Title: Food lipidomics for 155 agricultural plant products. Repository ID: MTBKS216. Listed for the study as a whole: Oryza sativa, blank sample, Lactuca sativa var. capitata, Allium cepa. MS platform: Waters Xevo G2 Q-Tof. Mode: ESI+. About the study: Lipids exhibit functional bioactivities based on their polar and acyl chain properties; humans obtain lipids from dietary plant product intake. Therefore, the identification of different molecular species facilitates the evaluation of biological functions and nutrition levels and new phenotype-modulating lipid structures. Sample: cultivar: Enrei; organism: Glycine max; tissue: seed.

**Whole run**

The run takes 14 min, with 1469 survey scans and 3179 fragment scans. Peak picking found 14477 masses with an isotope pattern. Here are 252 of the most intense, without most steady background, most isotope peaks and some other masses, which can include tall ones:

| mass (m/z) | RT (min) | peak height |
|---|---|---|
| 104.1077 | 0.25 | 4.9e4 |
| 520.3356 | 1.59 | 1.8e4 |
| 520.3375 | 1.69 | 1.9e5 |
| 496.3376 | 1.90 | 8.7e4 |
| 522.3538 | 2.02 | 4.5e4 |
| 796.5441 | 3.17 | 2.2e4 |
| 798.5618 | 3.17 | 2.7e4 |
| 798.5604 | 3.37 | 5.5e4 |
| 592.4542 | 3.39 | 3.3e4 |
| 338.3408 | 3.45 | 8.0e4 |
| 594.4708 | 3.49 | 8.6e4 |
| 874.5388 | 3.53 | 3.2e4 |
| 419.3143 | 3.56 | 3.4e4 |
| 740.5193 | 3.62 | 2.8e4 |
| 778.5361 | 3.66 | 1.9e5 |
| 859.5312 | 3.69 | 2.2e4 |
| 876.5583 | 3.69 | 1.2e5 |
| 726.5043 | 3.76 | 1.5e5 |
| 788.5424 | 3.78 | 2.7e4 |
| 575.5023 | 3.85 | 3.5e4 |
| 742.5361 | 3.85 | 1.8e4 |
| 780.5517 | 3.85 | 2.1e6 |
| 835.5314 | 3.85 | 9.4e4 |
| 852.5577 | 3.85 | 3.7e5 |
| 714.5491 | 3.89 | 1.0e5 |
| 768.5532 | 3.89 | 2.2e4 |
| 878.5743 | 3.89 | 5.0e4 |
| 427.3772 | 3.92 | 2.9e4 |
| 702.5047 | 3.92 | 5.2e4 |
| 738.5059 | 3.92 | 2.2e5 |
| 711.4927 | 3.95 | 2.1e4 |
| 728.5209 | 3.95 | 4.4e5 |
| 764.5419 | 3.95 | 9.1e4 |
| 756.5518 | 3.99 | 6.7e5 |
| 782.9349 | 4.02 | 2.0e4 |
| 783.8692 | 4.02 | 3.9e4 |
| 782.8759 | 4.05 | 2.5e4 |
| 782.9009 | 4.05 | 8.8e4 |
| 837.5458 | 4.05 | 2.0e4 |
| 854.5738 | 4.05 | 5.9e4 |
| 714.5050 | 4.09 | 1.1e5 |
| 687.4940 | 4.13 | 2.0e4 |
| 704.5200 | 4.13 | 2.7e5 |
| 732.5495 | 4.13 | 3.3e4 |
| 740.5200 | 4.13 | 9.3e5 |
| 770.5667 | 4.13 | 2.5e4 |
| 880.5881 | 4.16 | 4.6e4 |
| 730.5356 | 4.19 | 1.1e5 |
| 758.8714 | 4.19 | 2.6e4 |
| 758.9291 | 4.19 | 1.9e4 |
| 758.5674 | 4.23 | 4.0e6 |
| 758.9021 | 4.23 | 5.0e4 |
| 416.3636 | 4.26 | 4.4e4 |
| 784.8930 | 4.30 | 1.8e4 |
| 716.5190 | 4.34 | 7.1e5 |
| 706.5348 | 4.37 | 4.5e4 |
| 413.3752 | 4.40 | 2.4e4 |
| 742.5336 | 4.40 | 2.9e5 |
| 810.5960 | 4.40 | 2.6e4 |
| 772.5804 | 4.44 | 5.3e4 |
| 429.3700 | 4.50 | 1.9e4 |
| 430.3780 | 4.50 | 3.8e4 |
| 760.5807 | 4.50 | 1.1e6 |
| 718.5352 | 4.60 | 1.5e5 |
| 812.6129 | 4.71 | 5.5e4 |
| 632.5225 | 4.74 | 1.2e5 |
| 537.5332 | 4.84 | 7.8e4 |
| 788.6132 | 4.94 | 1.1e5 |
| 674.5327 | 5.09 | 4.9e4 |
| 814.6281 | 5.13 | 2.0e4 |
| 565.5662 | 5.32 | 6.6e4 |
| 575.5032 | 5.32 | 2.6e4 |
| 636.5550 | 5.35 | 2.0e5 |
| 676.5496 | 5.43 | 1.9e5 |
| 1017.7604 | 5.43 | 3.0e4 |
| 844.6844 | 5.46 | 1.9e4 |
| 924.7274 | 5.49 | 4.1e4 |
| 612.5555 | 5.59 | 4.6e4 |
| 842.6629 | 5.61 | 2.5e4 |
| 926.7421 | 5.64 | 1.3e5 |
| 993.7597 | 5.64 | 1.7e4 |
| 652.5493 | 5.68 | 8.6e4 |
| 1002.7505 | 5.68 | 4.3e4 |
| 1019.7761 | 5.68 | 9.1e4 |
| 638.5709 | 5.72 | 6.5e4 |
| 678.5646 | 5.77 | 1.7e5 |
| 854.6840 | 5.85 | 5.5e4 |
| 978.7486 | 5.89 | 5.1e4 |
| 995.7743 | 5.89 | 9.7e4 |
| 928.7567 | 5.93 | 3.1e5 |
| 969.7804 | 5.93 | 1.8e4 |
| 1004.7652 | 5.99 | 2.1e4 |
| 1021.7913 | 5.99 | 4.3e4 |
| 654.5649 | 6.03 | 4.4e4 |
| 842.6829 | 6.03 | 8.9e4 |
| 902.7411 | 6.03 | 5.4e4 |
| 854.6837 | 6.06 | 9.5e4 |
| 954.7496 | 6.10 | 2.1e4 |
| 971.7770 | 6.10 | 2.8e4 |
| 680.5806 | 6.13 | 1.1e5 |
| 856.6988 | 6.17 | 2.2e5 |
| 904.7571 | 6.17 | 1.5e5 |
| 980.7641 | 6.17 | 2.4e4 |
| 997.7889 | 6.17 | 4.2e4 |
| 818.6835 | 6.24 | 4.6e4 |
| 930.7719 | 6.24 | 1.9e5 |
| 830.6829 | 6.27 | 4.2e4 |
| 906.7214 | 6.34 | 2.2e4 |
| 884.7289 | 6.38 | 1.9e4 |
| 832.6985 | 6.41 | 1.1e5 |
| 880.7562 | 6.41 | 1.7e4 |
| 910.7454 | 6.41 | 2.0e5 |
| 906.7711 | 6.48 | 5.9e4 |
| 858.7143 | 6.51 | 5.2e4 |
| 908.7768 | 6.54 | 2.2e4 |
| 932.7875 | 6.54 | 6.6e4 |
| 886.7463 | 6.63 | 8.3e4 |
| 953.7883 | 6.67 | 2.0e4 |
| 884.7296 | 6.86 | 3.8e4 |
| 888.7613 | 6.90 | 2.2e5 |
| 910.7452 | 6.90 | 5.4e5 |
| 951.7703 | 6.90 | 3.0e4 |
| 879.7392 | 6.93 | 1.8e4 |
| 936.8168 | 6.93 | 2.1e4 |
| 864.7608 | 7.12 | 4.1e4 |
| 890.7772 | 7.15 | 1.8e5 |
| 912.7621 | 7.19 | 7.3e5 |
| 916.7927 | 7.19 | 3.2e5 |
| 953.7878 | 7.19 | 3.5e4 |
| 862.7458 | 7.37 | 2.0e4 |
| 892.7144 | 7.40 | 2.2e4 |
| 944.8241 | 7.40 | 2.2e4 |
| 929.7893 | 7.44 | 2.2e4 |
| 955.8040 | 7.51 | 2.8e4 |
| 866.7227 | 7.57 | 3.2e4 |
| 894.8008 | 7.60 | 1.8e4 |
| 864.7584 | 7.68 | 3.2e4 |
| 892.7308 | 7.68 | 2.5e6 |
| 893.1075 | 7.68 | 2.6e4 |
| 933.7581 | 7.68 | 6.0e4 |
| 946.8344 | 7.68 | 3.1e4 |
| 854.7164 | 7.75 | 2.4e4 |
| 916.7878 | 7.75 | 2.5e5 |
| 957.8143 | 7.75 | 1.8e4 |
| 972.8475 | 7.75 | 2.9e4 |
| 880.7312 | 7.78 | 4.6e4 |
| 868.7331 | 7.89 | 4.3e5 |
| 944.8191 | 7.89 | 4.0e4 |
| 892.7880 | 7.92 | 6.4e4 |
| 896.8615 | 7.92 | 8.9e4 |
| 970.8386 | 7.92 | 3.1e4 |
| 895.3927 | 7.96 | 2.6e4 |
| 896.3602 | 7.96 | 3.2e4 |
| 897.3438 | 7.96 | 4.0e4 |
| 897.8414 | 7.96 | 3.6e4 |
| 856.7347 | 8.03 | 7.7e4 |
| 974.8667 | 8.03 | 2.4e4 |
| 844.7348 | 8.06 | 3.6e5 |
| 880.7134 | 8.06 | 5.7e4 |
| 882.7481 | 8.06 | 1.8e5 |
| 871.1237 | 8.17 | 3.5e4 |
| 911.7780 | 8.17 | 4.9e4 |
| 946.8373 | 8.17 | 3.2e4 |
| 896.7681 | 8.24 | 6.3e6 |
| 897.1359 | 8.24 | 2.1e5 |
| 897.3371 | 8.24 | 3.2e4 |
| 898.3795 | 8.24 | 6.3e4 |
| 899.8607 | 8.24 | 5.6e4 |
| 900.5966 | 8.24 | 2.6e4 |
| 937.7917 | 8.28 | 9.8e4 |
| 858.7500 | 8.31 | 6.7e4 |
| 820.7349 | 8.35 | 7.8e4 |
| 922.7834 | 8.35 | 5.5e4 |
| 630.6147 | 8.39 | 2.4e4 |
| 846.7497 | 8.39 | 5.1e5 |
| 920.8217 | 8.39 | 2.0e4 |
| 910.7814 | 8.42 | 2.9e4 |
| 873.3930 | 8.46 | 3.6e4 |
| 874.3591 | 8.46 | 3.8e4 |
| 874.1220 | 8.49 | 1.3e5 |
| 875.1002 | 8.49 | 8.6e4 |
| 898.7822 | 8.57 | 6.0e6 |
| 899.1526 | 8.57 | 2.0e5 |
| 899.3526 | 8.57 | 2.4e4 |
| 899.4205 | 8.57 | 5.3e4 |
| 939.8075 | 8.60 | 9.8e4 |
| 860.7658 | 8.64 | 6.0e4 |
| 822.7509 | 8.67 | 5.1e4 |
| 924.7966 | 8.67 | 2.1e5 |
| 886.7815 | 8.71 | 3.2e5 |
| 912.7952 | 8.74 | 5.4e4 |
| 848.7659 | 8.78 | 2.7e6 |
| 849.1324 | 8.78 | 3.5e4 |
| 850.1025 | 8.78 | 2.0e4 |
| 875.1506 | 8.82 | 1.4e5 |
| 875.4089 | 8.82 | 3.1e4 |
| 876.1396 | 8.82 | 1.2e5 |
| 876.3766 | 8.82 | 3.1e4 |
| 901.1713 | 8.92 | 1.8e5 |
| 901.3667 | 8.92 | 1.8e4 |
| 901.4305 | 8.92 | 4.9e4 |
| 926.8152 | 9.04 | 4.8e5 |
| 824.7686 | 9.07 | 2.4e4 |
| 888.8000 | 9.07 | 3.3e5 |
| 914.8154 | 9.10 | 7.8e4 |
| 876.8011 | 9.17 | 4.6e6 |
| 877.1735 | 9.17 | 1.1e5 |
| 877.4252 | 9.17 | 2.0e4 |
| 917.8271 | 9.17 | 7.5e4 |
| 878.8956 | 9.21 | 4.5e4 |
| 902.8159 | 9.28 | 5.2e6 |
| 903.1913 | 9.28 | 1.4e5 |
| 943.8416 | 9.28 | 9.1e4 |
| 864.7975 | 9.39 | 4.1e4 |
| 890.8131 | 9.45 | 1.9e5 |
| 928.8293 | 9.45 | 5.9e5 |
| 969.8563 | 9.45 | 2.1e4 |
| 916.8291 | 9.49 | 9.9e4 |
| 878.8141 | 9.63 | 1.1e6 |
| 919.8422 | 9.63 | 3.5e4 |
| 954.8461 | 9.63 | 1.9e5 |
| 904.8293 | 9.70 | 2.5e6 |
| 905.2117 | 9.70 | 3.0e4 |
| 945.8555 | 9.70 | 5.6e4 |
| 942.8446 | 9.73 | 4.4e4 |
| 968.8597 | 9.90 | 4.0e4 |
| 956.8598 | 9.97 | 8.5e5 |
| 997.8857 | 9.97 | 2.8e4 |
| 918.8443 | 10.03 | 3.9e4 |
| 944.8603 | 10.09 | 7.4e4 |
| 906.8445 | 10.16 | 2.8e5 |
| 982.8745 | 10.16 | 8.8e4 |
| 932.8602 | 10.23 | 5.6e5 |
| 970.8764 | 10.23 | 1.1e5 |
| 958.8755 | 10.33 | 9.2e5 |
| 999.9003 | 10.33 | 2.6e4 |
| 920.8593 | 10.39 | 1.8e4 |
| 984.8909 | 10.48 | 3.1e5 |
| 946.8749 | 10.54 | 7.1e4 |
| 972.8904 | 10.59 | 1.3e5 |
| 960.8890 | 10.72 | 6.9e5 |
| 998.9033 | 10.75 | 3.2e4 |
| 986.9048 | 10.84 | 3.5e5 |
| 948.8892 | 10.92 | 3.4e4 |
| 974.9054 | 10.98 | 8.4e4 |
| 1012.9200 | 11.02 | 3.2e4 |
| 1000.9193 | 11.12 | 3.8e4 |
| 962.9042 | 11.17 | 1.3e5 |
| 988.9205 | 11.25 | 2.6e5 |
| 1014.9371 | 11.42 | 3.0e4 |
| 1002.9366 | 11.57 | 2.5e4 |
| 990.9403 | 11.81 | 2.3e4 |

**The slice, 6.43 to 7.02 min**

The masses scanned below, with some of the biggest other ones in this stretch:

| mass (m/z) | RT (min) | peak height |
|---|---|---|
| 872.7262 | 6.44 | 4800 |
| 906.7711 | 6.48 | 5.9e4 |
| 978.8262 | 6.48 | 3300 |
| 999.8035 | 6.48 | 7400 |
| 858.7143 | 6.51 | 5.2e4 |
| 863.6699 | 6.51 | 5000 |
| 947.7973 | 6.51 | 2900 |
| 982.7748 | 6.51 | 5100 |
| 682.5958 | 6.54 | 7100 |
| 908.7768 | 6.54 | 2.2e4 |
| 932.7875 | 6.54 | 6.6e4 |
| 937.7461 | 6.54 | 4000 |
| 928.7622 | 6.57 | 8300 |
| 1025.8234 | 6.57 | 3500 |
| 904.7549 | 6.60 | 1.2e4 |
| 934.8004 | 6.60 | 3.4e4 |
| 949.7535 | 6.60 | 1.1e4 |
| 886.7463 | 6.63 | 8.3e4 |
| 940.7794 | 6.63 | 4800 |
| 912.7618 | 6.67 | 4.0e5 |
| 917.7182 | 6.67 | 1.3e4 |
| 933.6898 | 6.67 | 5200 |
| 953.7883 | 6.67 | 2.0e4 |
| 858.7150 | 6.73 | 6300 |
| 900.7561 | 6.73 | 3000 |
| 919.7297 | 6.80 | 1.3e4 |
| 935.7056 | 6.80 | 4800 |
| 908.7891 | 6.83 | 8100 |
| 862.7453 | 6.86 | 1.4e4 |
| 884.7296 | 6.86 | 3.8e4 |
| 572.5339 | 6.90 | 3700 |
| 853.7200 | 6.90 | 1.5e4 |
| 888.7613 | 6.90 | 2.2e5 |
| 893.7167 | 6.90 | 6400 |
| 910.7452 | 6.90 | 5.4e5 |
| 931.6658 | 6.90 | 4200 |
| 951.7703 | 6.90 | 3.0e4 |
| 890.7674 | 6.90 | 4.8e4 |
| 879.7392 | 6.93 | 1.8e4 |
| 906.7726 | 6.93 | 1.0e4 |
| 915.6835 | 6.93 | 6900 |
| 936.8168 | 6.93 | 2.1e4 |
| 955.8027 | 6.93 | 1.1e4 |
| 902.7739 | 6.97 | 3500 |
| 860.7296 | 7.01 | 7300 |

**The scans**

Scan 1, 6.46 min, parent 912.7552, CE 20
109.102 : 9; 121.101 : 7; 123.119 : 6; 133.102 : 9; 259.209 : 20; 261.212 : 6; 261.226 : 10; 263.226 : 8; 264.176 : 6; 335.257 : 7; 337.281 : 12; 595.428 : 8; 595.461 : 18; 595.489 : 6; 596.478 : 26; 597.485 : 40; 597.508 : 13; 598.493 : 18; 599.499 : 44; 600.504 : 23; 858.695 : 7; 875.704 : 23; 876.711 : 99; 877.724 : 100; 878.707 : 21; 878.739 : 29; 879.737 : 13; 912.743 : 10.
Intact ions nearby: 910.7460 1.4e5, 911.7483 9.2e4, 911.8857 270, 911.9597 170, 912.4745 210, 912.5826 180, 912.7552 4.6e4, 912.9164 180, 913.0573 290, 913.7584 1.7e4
Ion formula C57H102NO7+; adduct and structure open. This scan alone may not settle the call.

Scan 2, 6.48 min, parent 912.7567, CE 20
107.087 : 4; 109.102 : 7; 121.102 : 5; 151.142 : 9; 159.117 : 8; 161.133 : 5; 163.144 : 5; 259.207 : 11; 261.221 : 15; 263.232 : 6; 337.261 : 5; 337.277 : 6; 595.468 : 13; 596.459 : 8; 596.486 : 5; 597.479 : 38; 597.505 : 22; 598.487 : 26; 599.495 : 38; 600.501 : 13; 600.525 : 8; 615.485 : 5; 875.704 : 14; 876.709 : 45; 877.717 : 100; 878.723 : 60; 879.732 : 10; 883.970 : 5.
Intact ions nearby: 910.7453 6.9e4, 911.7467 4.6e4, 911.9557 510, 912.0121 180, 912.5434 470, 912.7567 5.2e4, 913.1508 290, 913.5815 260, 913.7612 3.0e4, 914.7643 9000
Ion formula probably C57H102NO7+. This scan alone may not settle the call.

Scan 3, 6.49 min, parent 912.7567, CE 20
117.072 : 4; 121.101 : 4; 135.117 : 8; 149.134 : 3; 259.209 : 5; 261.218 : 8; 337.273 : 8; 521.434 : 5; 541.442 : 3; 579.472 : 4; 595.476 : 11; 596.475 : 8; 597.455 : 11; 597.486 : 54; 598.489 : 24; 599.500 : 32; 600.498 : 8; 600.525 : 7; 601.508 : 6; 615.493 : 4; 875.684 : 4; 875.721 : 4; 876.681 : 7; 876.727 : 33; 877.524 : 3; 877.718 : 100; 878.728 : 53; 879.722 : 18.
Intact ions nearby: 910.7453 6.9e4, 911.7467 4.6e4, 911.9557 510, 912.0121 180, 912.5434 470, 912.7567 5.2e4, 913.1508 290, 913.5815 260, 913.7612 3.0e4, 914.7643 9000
Ion formula C57H102NO7+; adduct and structure open. This scan alone may not settle the call.

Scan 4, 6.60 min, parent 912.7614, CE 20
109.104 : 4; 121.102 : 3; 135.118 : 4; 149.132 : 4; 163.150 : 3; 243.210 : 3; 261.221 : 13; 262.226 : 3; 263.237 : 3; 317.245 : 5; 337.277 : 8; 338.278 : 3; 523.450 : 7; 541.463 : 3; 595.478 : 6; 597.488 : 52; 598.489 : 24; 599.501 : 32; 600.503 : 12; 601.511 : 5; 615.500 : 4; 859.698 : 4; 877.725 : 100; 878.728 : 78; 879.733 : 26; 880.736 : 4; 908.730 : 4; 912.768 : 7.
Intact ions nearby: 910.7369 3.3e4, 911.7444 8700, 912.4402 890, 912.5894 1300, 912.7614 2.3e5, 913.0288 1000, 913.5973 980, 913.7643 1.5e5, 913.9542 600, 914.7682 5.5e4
Ion formula C57H102NO7+; adduct and structure open. Confidence 0.99. Likely class: Glycerolipids.
Fragment ions: 149.132 C11H17+; 261.221 C18H29O+; 523.450 C36H59O2+; 597.488 C39H65O4+; 599.501 C39H67O4+; 877.725 C57H97O6+ (H2O + NH3 lost); 878.728 C56H96NO6+; 912.768 C57H102NO7+ precursor

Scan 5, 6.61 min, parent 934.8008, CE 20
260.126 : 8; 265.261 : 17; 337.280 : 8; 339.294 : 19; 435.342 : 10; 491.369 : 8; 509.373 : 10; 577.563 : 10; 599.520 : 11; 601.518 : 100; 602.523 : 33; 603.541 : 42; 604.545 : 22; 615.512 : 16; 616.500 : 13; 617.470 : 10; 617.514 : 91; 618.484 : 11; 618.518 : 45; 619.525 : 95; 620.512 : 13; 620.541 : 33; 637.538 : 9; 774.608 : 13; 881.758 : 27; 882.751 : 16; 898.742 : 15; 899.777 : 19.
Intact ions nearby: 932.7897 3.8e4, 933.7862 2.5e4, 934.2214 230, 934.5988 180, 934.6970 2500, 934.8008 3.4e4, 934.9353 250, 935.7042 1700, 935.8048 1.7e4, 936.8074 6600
Ion formula probably C57H108NO8+. Confidence 0.85.
Fragment ions: 339.294 C24H37N+•; 491.369 C37H47+; 601.518 C39H69O4+; 604.545 C39H72O4+•; 617.514 C39H69O5+; 618.484 C38H66O6+•; 620.512 C34H70NO8+; 620.541 C39H72O5+•; 637.538 C39H73O6+; 881.758 C57H101O6+ (2 H2O + NH3 lost); 882.751 C56H100NO6+

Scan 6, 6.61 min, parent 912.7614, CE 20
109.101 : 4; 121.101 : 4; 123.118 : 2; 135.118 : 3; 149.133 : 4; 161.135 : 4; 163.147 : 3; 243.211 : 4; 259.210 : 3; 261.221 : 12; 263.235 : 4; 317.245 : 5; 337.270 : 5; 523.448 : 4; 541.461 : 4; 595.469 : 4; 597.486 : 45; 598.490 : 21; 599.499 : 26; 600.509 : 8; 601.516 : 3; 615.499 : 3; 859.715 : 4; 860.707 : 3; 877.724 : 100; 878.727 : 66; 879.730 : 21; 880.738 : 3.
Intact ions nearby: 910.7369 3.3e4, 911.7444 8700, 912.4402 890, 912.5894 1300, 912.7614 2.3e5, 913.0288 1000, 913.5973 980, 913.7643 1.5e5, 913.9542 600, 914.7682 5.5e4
Ion formula C57H102NO7+; adduct and structure open. Confidence 0.99. Likely class: Glycerolipids.
Fragment ions: 261.221 C18H29O+; 595.469 C39H63O4+; 597.486 C39H65O4+; 877.724 C57H97O6+ (H2O + NH3 lost); 878.727 C56H96NO6+

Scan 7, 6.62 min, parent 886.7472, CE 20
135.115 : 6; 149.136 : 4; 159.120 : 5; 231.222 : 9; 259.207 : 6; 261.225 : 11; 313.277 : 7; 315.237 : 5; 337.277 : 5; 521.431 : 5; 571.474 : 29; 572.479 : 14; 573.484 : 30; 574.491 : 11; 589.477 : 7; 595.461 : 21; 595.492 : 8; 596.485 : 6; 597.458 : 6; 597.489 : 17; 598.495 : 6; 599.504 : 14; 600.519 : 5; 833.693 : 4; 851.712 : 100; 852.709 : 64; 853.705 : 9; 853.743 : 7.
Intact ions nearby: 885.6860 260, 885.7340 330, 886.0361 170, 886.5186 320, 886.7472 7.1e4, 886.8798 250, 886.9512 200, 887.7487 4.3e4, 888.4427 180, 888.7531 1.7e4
Ion formula C55H100NO7+; adduct and structure open. Confidence 0.98. Likely class: Glycerolipids.
Fragment ions: 259.207 C18H27O+; 571.474 C37H63O4+; 595.461 C35H63O7+; 595.492 C36H67O6+; 596.485 C35H66NO6+; 597.489 C39H65O4+; 599.504 C39H67O4+; 600.519 C35H70NO6+; 851.712 C55H95O6+ (H2O + NH3 lost); 852.709 C54H94NO6+

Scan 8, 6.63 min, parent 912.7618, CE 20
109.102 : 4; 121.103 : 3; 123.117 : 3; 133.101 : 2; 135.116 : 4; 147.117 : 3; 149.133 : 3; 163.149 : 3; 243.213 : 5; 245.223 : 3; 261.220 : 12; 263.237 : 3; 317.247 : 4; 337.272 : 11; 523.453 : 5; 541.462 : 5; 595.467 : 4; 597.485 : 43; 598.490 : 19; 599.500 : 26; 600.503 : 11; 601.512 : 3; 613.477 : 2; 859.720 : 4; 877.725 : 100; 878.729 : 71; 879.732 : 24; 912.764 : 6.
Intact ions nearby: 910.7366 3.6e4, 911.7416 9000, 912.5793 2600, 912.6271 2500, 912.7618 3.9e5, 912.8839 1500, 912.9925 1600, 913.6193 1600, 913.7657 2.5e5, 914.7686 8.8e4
Ion formula C57H102NO7+; adduct and structure open. Confidence 0.99. Likely class: Glycerolipids.
Fragment ions: 109.102 C8H13+; 261.220 C18H29O+; 317.247 C21H33O2+; 337.272 C21H37O3+; 523.453 C36H59O2+; 541.462 C36H61O3+; 597.485 C39H65O4+; 599.500 C39H67O4+; 859.720 C57H95O5+ (2 H2O + NH3 lost); 877.725 C57H97O6+ (H2O + NH3 lost); 878.729 C56H96NO6+; 912.764 C57H102NO7+ precursor

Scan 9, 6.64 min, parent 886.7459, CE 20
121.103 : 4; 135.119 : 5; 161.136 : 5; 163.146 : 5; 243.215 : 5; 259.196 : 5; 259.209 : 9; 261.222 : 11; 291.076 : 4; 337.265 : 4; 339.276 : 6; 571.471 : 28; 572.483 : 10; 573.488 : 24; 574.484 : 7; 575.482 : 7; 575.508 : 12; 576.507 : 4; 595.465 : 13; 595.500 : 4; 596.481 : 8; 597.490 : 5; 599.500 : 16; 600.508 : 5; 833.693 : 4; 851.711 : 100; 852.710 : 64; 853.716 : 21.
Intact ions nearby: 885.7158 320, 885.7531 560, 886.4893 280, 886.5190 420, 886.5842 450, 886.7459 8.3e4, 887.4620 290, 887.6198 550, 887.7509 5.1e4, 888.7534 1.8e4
Ion formula C55H100NO7+; adduct and structure open. Confidence 0.98. Likely class: Glycerolipids.
Fragment ions: 261.222 C18H29O+; 571.471 C37H63O4+; 572.483 C37H64O4+•; 573.488 C37H65O4+; 574.484 C36H64NO4+; 597.490 C39H65O4+; 599.500 C39H67O4+; 851.711 C55H95O6+ (H2O + NH3 lost); 852.710 C54H94NO6+

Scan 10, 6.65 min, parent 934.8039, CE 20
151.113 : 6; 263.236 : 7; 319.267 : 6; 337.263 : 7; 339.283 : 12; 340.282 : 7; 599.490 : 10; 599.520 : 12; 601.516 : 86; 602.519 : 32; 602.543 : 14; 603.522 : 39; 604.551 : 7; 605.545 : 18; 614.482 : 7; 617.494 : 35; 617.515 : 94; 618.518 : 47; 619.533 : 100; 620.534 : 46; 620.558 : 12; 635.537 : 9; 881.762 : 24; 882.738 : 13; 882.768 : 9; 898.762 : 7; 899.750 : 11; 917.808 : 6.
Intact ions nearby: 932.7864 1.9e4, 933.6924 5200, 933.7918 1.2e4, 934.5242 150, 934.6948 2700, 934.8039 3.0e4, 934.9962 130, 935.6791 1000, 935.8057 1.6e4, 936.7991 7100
Ion formula C57H108NO8+; adduct and structure open. Confidence 0.93. Likely class: Glycerolipids.
Fragment ions: 263.236 C18H31O+; 599.490 C35H67O7+; 601.516 C39H69O4+; 604.551 C35H74NO6+; 617.515 C39H69O5+; 619.533 C39H71O5+; 620.558 C39H74NO4+; 881.762 C57H101O6+ (2 H2O + NH3 lost)

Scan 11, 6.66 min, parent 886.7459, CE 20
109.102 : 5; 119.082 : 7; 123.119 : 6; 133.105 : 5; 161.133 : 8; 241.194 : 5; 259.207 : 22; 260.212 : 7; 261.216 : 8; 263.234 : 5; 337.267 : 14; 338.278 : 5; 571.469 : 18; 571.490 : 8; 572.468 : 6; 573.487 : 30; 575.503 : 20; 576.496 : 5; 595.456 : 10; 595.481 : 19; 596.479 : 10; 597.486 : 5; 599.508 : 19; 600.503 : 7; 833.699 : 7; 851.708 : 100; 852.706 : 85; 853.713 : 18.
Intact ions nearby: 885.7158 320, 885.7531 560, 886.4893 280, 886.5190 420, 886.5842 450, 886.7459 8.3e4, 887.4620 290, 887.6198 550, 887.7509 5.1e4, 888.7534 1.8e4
Ion formula C55H100NO7+; adduct and structure open. Confidence 0.98. Likely class: Glycerolipids.
Fragment ions: 161.133 C12H17+; 241.194 C18H25+; 259.207 C18H27O+; 571.469 C37H63O4+; 571.490 C34H67O6+; 572.468 C36H62NO4+; 573.487 C37H65O4+; 575.503 C37H67O4+; 595.456 C35H63O7+; 595.481 C35H65NO6+•; 596.479 C39H64O4+•; 597.486 C39H65O4+; 833.699 C55H93O5+ (2 H2O + NH3 lost); 851.708 C55H95O6+ (H2O + NH3 lost); 852.706 C54H94NO6+

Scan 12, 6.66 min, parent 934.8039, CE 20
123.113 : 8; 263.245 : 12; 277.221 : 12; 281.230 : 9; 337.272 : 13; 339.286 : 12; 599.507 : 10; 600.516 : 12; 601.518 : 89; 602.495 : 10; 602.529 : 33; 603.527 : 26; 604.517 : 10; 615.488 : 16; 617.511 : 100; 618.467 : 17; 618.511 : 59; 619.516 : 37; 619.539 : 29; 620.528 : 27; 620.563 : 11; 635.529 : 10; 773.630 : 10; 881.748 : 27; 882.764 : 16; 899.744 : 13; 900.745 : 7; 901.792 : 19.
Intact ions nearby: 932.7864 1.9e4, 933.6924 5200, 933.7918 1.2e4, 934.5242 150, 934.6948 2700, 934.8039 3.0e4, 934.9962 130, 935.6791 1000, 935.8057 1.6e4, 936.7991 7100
Ion formula C57H108NO8+; adduct and structure open. Confidence 0.93. Likely class: Glycerolipids.
Fragment ions: 600.516 C35H70NO6+; 601.518 C39H69O4+; 602.529 C39H70O4+•; 604.517 C34H70NO7+; 617.511 C39H69O5+; 618.511 C38H68NO5+; 619.516 C35H71O8+; 620.528 C38H70NO5+; 620.563 C39H74NO4+; 635.529 C39H71O6+; 882.764 C57H102O6+•

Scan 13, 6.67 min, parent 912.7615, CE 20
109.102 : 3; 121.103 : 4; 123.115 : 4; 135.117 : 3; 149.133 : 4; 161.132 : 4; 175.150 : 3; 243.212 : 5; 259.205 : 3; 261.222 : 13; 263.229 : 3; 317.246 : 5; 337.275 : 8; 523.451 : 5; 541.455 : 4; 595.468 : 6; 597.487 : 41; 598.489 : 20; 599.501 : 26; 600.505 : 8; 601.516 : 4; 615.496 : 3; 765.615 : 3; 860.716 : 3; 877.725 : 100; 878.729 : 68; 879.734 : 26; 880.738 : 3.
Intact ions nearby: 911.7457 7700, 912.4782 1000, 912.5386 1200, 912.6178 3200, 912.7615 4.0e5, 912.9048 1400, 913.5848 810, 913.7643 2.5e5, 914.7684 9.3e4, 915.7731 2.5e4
Ion formula C57H102NO7+; adduct and structure open. Confidence 0.99. Likely class: Glycerolipids.
Fragment ions: 243.212 C18H27+; 261.222 C18H29O+; 317.246 C21H33O2+; 337.275 C21H37O3+; 523.451 C36H59O2+; 597.487 C39H65O4+; 599.501 C39H67O4+; 877.725 C57H97O6+ (H2O + NH3 lost)

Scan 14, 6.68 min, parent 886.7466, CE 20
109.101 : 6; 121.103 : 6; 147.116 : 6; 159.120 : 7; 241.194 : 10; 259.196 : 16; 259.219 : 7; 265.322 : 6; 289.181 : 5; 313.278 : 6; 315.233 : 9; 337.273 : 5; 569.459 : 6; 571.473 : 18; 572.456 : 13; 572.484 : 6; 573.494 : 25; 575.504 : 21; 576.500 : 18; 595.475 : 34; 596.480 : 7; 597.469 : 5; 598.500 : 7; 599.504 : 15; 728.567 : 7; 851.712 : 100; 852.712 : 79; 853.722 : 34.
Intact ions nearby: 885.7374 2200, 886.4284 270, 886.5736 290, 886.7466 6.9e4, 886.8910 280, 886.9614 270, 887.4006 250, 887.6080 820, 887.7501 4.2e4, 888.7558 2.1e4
Ion formula C55H100NO7+; adduct and structure open. Confidence 0.99. Likely class: Glycerolipids.
Fragment ions: 109.101 C8H13+; 147.116 C11H15+; 241.194 C18H25+; 289.181 C18H25O3+; 315.233 C21H31O2+; 337.273 C21H37O3+; 569.459 C37H61O4+; 571.473 C37H63O4+; 575.504 C37H67O4+; 576.500 C36H66NO4+; 597.469 C35H65O7+; 599.504 C39H67O4+; 851.712 C55H95O6+ (H2O + NH3 lost); 852.712 C54H94NO6+

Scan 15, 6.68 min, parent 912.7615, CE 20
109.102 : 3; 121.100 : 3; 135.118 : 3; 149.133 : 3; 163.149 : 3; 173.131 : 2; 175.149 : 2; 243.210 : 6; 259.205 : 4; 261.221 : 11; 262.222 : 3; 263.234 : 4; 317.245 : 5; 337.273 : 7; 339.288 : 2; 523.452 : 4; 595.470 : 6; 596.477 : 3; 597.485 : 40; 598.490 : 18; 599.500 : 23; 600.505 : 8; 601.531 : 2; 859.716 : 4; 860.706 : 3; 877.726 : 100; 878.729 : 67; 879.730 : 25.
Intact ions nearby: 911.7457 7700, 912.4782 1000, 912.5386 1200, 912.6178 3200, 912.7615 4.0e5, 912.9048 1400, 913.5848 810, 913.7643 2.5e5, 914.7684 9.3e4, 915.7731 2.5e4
Ion formula C57H102NO7+; adduct and structure open. Confidence 0.99. Likely class: Glycerolipids.
Fragment ions: 243.210 C18H27+; 259.205 C18H27O+; 261.221 C18H29O+; 337.273 C21H37O3+; 595.470 C39H63O4+; 597.485 C39H65O4+; 599.500 C39H67O4+; 877.726 C57H97O6+ (H2O + NH3 lost)

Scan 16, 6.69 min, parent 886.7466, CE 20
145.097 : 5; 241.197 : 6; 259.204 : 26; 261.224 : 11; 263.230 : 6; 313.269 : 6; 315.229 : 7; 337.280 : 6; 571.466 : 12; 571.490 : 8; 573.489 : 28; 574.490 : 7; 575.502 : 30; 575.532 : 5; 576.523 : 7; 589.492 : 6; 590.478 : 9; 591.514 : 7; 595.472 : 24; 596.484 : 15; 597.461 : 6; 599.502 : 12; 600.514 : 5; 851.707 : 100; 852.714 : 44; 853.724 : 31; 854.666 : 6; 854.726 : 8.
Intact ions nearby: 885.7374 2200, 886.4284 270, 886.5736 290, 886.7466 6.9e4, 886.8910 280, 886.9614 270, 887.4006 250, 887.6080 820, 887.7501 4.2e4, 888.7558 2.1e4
Likely formula C55H96O7 ([M+NH4]+, ion C55H100NO7+). Confidence 0.96. Likely class: Glycerolipids.
Fragment ions: 571.490 C34H67O6+; 573.489 C37H65O4+; 575.502 C37H67O4+; 576.523 C33H70NO6+; 590.478 C36H64NO5+; 599.502 C39H67O4+; 851.707 C55H95O6+ (H2O + NH3 lost)

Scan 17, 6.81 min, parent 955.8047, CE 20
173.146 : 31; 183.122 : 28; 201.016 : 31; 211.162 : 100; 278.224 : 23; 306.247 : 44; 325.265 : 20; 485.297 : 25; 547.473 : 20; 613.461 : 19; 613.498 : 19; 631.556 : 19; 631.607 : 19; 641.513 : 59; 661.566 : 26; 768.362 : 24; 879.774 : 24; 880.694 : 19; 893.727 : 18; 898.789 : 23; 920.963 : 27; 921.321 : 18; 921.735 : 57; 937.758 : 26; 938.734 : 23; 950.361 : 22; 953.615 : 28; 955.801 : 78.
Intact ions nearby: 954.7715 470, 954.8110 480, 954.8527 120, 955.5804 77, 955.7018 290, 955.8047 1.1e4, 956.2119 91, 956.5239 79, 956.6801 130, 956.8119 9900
Ion formula C59H107N2O7+; adduct and structure open. Another ion of the same compound would help confirm this.

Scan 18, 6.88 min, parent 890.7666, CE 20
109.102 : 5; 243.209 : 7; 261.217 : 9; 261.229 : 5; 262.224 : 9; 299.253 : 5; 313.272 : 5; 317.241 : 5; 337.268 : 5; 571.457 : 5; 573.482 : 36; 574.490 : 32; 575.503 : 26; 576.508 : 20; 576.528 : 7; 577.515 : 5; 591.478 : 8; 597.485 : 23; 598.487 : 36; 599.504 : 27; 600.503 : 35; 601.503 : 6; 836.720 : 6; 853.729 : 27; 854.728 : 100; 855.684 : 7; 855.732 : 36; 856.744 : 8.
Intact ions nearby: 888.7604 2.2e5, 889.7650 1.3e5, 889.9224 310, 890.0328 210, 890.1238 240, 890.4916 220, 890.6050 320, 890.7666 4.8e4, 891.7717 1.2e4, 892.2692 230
Ion formula C55H102NO7+; adduct and structure open. Confidence 0.95. Likely class: Glycerolipids. The selected precursor is its M+2 isotope peak.

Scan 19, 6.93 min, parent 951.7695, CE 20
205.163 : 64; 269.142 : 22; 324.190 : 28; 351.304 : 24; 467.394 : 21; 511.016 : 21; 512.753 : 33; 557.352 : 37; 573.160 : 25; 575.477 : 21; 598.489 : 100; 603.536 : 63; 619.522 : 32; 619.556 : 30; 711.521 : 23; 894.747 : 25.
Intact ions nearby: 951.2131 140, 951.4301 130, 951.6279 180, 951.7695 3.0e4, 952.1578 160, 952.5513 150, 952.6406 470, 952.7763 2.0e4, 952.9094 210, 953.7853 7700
Ion formula probably C59H103N2O7+. Another ion of the same compound would help confirm this. Confidence 0.86.
Fragment ions: 269.142 C17H19NO2+•; 351.304 C26H39+; 575.477 C35H63N2O4+; 603.536 C39H71O4+; 619.556 C42H71N2O+; 711.521 C44H71O7+; 894.747 C56H98N2O6+•

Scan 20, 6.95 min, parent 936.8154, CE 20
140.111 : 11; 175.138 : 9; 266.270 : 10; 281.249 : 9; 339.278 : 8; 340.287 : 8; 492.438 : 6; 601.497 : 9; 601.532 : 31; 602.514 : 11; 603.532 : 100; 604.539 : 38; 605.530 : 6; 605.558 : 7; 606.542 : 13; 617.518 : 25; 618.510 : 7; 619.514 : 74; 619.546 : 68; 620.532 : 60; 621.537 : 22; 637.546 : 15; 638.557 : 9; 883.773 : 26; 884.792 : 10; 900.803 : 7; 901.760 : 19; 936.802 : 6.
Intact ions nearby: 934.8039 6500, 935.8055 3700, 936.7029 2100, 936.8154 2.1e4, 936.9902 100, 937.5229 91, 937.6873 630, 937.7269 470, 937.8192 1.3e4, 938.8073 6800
Ion formula probably C57H110NO8+. This scan alone may not settle the call.

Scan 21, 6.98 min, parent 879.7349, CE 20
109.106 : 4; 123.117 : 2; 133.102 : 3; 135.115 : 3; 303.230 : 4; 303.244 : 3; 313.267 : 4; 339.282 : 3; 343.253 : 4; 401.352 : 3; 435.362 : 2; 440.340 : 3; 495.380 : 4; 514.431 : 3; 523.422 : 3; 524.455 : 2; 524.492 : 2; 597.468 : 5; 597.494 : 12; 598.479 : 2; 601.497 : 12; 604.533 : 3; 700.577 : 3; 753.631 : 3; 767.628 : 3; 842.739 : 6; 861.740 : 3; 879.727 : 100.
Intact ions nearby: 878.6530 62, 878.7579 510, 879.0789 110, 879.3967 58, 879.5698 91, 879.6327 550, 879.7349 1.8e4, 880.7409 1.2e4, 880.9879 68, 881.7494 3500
Small ions: 133.102 C10H13+, 123.117 C9H15+. No formula scored well. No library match.

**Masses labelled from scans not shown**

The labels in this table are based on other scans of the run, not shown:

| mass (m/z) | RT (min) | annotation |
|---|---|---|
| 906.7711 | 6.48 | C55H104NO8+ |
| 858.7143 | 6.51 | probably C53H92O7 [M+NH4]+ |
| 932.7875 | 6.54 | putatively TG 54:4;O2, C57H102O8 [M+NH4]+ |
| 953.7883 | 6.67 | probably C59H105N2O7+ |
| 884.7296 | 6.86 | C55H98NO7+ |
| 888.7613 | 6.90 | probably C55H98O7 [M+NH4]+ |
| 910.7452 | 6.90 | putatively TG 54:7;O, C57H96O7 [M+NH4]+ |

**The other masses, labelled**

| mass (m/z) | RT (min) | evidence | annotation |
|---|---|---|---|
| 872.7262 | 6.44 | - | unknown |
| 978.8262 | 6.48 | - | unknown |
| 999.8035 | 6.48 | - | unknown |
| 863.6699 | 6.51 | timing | probably [M+Na]+ of the molecule that gives 858.7143 (C53H92O7) |
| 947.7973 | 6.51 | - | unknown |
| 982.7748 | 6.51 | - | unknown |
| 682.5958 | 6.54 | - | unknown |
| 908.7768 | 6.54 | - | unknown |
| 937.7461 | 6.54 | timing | probably [M+Na]+ of the molecule that gives 932.7875 (putatively TG 54:4;O2) |
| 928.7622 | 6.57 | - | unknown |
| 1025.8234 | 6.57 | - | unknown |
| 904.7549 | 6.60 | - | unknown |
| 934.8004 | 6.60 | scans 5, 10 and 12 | tentatively C57H108NO8+ |
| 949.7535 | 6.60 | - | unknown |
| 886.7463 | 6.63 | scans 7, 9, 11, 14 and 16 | probably C55H96O7 [M+NH4]+ |
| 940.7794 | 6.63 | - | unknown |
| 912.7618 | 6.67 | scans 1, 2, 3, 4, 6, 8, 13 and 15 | probably C57H102NO7+, which with 917.7182 and 933.6898 fits [M+NH4]+ of C57H98O7 |
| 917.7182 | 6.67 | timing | probably [M+Na]+ of the molecule that gives 912.7618 (C57H98O7) |
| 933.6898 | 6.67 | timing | probably [M+K]+ of the molecule that gives 912.7618 (C57H98O7) |
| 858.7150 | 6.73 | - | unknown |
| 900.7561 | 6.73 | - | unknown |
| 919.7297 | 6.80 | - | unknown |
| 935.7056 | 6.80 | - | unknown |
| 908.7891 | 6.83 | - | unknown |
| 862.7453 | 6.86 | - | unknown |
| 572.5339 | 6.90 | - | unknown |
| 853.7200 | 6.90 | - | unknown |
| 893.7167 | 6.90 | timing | probably [M+H]+ of the molecule that gives 910.7452 (putatively TG 54:7;O) |
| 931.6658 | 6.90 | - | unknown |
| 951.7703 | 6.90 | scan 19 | tentatively C59H103N2O7+ |
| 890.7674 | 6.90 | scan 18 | perhaps an isotope peak of C55H102NO7+ |
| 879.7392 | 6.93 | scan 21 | unknown |
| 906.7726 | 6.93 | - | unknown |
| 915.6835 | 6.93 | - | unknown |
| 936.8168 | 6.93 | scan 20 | tentatively C57H110NO8+ |
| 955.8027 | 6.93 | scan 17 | probably C59H107N2O7+ |
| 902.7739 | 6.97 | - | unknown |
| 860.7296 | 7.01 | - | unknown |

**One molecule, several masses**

- At 6.51 min, 2 masses probably come from one molecule, C53H92O7: 858.7143 [M+NH4]+ and 863.6699 [M+Na]+.
- At 6.54 min, 2 masses probably come from one molecule, putatively TG 54:4;O2 (C57H102O8): 932.7875 [M+NH4]+ and 937.7461 [M+Na]+.
- At 6.67 min, 3 masses probably come from one molecule, C57H98O7: 912.7618 [M+NH4]+, 917.7182 [M+Na]+ and 933.6898 [M+K]+.
- At 6.90 min, 2 masses probably come from one molecule, putatively TG 54:7;O (C57H96O7): 910.7452 [M+NH4]+ and 893.7167 [M+H]+.